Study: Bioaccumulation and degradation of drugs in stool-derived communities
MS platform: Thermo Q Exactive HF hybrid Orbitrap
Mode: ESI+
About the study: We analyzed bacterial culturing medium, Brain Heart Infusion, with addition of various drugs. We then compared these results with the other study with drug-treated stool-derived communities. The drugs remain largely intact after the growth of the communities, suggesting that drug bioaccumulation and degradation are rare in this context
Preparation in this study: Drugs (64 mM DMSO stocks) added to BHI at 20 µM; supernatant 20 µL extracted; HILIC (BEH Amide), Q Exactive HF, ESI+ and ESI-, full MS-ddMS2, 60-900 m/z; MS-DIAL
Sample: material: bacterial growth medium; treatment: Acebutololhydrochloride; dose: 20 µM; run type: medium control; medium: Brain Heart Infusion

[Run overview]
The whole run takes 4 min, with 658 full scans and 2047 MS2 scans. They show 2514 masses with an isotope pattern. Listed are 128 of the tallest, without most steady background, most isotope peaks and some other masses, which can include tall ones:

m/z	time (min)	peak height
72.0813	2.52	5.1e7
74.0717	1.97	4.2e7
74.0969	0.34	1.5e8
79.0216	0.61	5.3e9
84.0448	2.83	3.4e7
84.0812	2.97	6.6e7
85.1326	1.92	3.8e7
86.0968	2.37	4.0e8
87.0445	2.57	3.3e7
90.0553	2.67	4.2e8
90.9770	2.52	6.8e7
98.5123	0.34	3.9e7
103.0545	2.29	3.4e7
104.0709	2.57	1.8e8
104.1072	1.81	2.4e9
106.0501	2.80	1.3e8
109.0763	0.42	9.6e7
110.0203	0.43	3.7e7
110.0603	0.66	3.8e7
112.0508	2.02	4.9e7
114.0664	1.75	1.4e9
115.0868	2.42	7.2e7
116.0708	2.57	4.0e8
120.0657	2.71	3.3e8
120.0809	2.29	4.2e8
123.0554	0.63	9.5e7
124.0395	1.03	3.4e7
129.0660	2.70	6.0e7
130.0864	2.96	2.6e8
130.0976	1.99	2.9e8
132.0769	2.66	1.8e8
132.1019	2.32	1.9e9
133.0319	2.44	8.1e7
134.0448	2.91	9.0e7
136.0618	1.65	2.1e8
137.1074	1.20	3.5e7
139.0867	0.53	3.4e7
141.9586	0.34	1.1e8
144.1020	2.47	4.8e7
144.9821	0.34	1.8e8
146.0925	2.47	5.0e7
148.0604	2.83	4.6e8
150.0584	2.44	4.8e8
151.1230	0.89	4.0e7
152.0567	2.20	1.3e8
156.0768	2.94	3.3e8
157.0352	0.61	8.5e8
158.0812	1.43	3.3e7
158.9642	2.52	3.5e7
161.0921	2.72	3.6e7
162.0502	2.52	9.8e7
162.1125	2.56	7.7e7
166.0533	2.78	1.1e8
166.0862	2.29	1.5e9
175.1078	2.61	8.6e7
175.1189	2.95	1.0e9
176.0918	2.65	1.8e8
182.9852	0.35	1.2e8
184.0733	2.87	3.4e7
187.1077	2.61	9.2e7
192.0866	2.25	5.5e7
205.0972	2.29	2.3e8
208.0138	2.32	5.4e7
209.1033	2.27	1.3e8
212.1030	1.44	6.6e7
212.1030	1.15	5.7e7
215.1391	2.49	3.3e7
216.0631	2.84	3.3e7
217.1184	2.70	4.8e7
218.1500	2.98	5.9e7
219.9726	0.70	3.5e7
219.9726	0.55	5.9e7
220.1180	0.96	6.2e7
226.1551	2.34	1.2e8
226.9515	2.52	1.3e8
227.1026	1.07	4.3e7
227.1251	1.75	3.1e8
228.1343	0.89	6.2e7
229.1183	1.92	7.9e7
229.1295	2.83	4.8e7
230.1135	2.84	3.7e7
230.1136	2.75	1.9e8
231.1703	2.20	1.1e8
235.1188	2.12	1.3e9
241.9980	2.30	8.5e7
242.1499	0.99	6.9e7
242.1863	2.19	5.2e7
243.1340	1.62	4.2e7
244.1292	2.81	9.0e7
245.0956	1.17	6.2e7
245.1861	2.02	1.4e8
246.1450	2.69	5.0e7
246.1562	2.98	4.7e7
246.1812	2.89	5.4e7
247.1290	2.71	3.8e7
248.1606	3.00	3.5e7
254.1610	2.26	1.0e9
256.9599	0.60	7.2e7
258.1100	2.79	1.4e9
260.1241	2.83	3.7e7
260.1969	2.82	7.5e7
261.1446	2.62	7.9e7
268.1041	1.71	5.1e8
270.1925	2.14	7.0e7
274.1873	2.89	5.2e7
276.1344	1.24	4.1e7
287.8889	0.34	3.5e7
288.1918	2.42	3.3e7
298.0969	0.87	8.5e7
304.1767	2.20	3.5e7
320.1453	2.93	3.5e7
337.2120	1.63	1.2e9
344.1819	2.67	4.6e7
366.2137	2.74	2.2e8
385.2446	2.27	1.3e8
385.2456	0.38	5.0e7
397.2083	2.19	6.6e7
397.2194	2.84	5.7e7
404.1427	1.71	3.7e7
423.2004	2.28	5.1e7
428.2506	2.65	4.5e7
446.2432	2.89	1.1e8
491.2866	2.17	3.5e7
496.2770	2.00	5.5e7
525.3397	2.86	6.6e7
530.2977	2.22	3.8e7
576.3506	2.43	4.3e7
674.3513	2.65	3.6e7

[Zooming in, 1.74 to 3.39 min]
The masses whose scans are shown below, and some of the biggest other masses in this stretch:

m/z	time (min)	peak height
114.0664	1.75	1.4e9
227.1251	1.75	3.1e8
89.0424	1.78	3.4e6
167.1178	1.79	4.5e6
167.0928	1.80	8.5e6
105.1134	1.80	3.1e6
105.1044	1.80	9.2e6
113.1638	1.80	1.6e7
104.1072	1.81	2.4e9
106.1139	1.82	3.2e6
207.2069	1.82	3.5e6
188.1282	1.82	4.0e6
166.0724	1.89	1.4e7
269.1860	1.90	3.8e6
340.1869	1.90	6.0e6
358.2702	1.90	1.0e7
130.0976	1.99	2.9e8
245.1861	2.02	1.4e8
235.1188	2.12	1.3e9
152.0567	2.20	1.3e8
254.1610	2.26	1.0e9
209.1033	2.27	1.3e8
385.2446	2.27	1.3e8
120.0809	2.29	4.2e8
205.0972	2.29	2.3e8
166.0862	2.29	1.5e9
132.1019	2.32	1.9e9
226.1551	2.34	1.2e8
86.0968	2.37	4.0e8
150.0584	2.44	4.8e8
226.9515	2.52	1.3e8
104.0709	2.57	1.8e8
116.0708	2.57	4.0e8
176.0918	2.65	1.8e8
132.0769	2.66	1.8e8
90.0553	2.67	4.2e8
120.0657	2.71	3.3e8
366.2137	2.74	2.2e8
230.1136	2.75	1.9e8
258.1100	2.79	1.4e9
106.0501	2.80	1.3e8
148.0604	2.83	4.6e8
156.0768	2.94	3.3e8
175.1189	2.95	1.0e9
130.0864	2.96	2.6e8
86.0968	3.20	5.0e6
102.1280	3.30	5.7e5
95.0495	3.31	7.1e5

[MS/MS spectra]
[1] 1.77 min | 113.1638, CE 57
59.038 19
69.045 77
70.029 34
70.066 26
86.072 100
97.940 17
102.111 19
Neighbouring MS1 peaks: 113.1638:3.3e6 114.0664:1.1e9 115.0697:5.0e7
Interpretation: No confident formula. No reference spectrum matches.

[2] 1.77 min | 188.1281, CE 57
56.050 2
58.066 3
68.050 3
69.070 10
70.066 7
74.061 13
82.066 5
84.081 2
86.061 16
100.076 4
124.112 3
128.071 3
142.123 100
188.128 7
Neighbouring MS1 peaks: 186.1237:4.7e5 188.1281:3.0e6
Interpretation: Likely 4-methyl-2-(2-oxopropylamino)pentanoic acid, CC(=O)CNC(CC(C)C)C(=O)O or a close isomer (C9H17NO3, [M+H]+). Estimated probability 0.75. Likely class: Carboxylic acids and derivatives.
Fragment ions: m/z 69.070 C5H9+; m/z 70.066 C4H8N+; m/z 74.061 C3H8NO+; m/z 82.066 C5H8N+; m/z 86.061 C4H8NO+; m/z 100.076 C5H10NO+; m/z 142.123 C8H16NO+; m/z 188.128 C9H18NO3+ (precursor)

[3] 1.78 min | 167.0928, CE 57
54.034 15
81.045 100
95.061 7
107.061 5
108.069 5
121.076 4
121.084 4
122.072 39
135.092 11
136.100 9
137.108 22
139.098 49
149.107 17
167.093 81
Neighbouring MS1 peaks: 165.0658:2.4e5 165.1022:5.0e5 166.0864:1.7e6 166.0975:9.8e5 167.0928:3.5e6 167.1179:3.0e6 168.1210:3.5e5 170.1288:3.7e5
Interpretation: Tentatively 4-amino-5-formamidomethyl-2-methylpyrimidine, Cc1ncc(CNC=O)c(N)n1 (C7H10N4O, [M+H]+). Estimated probability 0.65.
Possible structures for C7H10N4O [M+H]+ (probability): 4-amino-5-formamidomethyl-2-methylpyrimidine, Cc1ncc(CNC=O)c(N)n1: 0.65; none of these: 0.35
Fragment ions: m/z 54.034 C3H4N+; m/z 81.045 C4H5N2+; m/z 95.061 C5H7N2+; m/z 107.061 C6H7N2+; m/z 122.072 C6H8N3+; m/z 139.098 C6H11N4+; m/z 167.093 C7H11N4O+ (precursor)

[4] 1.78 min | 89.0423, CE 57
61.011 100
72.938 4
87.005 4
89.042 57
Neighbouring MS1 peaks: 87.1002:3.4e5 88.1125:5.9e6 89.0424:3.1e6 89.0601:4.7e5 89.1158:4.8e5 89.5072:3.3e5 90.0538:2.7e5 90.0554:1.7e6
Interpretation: Likely formula C4H8S ([M+H]+, ion C4H9S+). Estimated probability 0.75.
Possible structures for C4H8S [M+H]+ (probability): Tetrahydrothiophene, C1CCSC1: 0.40; CS12CC1C2: 0.04; but-2-ene-2-thiol, CC=C(C)S: 0.03; 1-(methylthio)prop-1-ene, CC=CSC: 0.03; none of these: 0.50
Fragment ions: m/z 61.011 C2H5S+; m/z 89.042 C4H9S+ (precursor)

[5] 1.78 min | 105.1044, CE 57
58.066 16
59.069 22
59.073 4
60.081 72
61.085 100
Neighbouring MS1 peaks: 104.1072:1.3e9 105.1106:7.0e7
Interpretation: Small ions: 60.081 C3H10N+, 58.066 C3H8N+. No confident formula. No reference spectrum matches. The spectrum may be mixed.

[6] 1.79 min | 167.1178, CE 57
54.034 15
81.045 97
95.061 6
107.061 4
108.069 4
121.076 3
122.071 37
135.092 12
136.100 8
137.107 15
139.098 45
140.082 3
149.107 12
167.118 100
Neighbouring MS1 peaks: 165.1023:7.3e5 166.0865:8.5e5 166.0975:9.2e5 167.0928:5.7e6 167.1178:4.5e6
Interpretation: Likely formula C9H14N2O ([M+H]+, ion C9H15N2O+). Estimated probability 0.82. The spectrum may be mixed.
Fragment ions: m/z 54.034 C3H4N+; m/z 81.045 C4H5N2+; m/z 95.061 C5H7N2+; m/z 107.061 C6H7N2+; m/z 135.092 C8H11N2+; m/z 137.107 C8H13N2+; m/z 149.107 C9H13N2+; m/z 167.118 C9H15N2O+ (precursor)

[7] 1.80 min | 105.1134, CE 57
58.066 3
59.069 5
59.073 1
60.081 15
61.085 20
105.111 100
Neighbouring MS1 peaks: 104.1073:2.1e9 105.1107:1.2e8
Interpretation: Small ions: 60.081 C3H10N+, 58.066 C3H8N+. No confident formula. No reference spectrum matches.

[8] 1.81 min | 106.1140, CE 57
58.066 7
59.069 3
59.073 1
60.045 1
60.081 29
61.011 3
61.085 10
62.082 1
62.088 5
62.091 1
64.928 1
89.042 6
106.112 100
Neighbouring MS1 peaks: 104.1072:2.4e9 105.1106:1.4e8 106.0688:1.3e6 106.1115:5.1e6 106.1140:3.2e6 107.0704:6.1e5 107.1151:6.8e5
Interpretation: No confident formula. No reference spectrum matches.

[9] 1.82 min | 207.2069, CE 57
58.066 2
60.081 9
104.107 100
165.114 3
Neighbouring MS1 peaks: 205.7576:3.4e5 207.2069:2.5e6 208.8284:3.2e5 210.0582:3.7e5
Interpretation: Best ion formula, uncertain: C10H27N2O2+. Estimated probability 0.66.
Fragment ions: m/z 60.081 C3H10N+; m/z 104.107 C5H14NO+

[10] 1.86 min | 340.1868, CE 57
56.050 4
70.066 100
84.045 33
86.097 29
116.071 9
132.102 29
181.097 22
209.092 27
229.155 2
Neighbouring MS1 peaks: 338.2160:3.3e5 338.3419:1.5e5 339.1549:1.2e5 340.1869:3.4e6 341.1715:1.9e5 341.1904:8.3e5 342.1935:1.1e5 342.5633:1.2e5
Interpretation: Tentatively CCC(C)C(NC(=O)C1CCC(=O)N1)C(=O)N1CCCC1C(=O)O or a related isomer (C16H25N3O5, [M+H]+). Estimated probability 0.51.
Possible structures for C16H25N3O5 [M+H]+ (probability): CCC(C)C(NC(=O)C1CCC(=O)N1)C(=O)N1CCCC1C(=O)O: 0.06; CC(C)CC(NC(=O)C1CCCN1C(=O)C1CCC(=O)N1)C(=O)O (in silico): 0.03; CCC(C)C(NC(=O)C1CCCN1C(=O)C1CCC(=O)N1)C(=O)O (in silico): 0.03; none of these: 0.88
Fragment ions: m/z 70.066 C4H8N+; m/z 84.045 C4H6NO+; m/z 86.097 C5H12N+; m/z 116.071 C5H10NO2+; m/z 132.102 C6H14NO2+; m/z 181.097 C9H13N2O2+; m/z 209.092 C10H13N2O3+

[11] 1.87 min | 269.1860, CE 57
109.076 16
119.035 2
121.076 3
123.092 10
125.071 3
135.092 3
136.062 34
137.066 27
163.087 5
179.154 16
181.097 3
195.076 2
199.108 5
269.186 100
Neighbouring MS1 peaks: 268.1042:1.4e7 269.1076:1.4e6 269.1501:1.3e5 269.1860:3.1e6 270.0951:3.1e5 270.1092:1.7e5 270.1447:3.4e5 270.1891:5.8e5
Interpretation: Small ions: 135.092 C8H11N2+, 125.071 C6H9N2O+, 123.092 C7H11N2+, 121.076 C7H9N2+, 109.076 C6H9N2+. No confident formula. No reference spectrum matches.

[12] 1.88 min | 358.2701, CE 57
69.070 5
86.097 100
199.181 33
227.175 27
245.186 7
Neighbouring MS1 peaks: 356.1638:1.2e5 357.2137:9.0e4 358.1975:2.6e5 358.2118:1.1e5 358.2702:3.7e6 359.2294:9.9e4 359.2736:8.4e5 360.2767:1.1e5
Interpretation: Likely formula C18H35N3O4 ([M+H]+, ion C18H36N3O4+). Estimated probability 0.99.
Possible structures for C18H35N3O4 [M+H]+ (probability): Leu-leu-leu, CC(C)CC(N)C(=O)NC(CC(C)C)C(=O)NC(CC(C)C)C(=O)O: 0.15; Ile-Ile-Ile, CCC(C)C(N)C(=O)NC(C(=O)NC(C(=O)O)C(C)CC)C(C)CC: 0.04; none of these: 0.81
Fragment ions: m/z 69.070 C5H9+; m/z 86.097 C5H12N+; m/z 199.181 C11H23N2O+; m/z 227.175 C12H23N2O2+; m/z 245.186 C12H25N2O3+

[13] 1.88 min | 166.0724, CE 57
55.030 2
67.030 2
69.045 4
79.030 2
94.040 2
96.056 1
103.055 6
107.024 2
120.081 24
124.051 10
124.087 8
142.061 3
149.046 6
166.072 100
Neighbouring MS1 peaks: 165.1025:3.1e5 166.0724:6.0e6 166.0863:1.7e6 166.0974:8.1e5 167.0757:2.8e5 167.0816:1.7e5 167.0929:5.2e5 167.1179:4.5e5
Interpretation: Ion formula C6H8N5O+; adduct and structure open.

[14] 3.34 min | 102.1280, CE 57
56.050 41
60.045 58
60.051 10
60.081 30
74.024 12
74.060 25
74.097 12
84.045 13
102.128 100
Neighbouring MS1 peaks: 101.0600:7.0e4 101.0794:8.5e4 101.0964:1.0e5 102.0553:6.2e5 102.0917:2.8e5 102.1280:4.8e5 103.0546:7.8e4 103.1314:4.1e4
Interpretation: Ion formula C6H16N+; adduct and structure open. A better scan would help confirm this. The spectrum may be mixed.

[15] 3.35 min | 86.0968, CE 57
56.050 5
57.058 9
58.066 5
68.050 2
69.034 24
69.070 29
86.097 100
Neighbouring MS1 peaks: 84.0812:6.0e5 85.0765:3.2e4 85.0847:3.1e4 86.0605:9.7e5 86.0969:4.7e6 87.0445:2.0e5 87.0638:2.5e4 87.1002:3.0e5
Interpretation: Likely formula C5H11N ([M+H]+, ion C5H12N+). Estimated probability 0.80.
Possible structures for C5H11N [M+H]+ (probability): pentan-2-imine, CCCC(C)=N: 0.15; Piperidine, C1CCNCC1: 0.10; none of these: 0.75
Fragment ions: m/z 56.050 C3H6N+; m/z 58.066 C3H8N+; m/z 69.070 C5H9+; m/z 86.097 C5H12N+ (precursor)

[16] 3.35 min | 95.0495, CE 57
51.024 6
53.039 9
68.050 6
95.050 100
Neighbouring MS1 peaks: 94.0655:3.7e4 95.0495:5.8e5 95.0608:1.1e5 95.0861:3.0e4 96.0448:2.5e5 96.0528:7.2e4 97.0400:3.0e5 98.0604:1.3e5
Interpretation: Likely formula C6H6O ([M+H]+, ion C6H7O+). Estimated probability 0.82.
Possible structures for C6H6O [M+H]+ (probability): Phenol, Oc1ccccc1: 0.29; bicyclo[2.2.0]hex-5-en-2-one, O=C1CC2C=CC12: 0.10; none of these: 0.61
Fragment ions: m/z 51.024 C4H3+; m/z 53.039 C4H5+; m/z 95.050 C6H7O+ (precursor)

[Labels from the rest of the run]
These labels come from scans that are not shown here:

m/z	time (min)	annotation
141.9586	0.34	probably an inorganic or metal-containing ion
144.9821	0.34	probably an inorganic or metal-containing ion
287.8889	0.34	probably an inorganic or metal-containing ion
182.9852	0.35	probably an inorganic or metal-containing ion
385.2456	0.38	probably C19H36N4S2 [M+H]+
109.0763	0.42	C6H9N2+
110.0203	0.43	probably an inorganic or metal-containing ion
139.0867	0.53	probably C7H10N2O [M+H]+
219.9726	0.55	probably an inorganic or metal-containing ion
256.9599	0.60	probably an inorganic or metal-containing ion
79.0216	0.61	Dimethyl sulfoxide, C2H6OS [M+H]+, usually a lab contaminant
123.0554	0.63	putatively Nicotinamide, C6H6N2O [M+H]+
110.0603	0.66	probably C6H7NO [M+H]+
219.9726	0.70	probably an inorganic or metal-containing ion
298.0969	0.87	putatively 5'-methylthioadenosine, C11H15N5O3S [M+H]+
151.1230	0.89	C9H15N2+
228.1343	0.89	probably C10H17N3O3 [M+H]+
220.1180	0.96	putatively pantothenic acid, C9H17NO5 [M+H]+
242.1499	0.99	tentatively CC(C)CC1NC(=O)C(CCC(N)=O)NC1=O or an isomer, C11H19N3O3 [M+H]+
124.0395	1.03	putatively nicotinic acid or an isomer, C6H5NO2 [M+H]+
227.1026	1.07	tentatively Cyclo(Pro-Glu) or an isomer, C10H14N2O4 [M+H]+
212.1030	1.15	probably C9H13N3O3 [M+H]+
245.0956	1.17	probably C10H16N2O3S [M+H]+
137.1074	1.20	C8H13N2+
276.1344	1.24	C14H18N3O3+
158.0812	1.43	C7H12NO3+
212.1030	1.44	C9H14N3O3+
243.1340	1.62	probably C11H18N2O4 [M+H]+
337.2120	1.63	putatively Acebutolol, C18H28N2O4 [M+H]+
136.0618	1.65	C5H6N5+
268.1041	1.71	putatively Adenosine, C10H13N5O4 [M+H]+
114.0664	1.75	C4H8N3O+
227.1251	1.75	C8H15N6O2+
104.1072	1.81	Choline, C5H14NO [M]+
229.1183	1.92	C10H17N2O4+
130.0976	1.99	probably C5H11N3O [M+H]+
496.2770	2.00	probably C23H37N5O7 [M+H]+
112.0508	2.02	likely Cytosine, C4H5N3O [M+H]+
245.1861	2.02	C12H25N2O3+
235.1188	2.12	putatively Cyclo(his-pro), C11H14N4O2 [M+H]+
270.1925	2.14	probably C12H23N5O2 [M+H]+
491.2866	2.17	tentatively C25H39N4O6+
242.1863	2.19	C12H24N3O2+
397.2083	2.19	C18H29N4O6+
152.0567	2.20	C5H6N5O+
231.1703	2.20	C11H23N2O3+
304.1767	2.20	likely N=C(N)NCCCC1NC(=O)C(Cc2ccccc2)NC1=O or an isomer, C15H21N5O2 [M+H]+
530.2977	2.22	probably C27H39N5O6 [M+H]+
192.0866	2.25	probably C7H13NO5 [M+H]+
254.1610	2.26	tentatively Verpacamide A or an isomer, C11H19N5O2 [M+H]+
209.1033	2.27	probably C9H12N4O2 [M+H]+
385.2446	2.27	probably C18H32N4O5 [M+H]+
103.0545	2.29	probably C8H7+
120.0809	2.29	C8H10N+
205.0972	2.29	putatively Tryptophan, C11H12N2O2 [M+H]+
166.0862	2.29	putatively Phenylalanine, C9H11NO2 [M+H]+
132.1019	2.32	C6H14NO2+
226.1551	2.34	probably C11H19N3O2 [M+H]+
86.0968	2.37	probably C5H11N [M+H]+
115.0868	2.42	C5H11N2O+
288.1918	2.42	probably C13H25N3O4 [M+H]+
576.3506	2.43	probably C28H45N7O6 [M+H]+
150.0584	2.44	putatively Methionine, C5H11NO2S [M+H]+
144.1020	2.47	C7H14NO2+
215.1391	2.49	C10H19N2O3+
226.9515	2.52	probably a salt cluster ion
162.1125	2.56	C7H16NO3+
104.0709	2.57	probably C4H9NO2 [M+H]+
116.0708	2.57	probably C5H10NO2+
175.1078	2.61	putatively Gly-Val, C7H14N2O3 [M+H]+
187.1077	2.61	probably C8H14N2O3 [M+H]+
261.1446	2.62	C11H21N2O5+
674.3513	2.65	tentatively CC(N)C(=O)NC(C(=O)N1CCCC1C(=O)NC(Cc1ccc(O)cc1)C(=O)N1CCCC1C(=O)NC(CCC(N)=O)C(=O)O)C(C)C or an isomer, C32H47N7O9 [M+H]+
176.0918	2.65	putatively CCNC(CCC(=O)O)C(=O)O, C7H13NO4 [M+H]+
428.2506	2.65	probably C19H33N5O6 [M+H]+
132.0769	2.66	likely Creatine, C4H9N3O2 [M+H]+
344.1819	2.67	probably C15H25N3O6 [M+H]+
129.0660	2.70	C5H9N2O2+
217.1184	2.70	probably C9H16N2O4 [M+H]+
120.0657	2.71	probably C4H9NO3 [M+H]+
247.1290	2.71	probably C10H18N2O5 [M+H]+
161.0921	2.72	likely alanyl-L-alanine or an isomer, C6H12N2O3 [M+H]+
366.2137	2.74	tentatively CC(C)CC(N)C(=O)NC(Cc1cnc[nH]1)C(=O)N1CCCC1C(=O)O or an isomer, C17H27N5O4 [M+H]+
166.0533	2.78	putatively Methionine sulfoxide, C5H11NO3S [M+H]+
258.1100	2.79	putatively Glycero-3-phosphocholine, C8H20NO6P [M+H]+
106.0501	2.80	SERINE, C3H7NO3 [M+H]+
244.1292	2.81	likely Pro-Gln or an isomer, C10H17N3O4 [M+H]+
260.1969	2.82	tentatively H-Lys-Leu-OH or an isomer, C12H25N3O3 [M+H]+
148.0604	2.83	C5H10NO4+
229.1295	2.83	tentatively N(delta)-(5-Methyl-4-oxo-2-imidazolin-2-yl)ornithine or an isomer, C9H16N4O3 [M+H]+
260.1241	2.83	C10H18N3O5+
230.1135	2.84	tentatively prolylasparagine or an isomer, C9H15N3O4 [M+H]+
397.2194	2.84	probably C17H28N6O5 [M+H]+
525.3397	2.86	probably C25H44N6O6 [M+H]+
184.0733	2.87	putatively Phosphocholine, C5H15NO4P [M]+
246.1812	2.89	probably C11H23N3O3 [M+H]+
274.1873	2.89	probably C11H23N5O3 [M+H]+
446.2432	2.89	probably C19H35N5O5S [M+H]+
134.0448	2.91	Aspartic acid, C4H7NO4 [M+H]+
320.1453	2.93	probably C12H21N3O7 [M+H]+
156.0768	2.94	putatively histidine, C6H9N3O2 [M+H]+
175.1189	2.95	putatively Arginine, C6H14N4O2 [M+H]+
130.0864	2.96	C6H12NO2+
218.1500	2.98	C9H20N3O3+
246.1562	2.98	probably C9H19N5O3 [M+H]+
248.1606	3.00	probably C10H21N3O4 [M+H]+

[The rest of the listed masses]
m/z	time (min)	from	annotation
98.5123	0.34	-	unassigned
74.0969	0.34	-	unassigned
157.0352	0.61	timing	probably [2M+H]+ of the molecule that gives 79.0216 (Dimethyl sulfoxide), usually a lab contaminant
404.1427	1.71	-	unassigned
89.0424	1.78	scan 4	probably C4H8S [M+H]+
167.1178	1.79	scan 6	probably C9H14N2O [M+H]+ (the spectrum may be mixed)
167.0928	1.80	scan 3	tentatively 4-amino-5-formamidomethyl-2-methylpyrimidine, C7H10N4O [M+H]+
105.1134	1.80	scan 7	unassigned
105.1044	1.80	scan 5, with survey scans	probably an isotope peak of 104.1072
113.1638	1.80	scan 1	unassigned
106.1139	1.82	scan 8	unassigned
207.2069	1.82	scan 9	tentatively C10H27N2O2+
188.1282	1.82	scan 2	likely 4-methyl-2-(2-oxopropylamino)pentanoic acid or an isomer, C9H17NO3 [M+H]+
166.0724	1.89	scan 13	probably C6H8N5O+
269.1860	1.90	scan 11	unassigned
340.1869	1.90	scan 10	tentatively CCC(C)C(NC(=O)C1CCC(=O)N1)C(=O)N1CCCC1C(=O)O or an isomer, C16H25N3O5 [M+H]+
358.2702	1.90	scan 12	probably C18H35N3O4 [M+H]+
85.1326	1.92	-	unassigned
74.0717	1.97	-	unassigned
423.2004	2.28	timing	probably [M+K]+ of the molecule that gives 385.2446 (C18H32N4O5)
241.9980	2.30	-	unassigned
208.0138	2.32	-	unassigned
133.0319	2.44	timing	probably [M+H-NH3]+ of the molecule that gives 150.0584 (putatively Methionine)
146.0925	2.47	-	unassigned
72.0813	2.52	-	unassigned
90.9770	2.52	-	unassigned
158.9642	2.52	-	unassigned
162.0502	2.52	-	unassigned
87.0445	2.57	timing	probably [M+H-NH3]+ of the molecule that gives 104.0709 (C4H9NO2)
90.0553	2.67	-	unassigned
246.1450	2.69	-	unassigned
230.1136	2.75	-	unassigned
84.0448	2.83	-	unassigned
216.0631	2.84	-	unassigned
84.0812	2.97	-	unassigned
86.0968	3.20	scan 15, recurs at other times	probably C5H11N [M+H]+ (perhaps background, or a peak's tail)
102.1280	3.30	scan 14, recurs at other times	probably C6H16N+ (the spectrum may be mixed) (perhaps background, or a peak's tail)
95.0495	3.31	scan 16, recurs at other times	probably C6H6O [M+H]+ (perhaps background, or a peak's tail)

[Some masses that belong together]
- At 0.61 min, 2 masses probably come from one molecule, Dimethyl sulfoxide (C2H6OS), usually a lab contaminant: 79.0216 [M+H]+ and 157.0352 [2M+H]+.
- At 2.27 min, 2 masses probably come from one molecule, C18H32N4O5: 385.2446 [M+H]+ and 423.2004 [M+K]+.
- At 2.44 min, 2 masses probably come from one molecule, putatively Methionine (C5H11NO2S): 150.0584 [M+H]+ and 133.0319 [M+H-NH3]+.
- At 2.57 min, 2 masses probably come from one molecule, C4H9NO2: 104.0709 [M+H]+ and 87.0445 [M+H-NH3]+.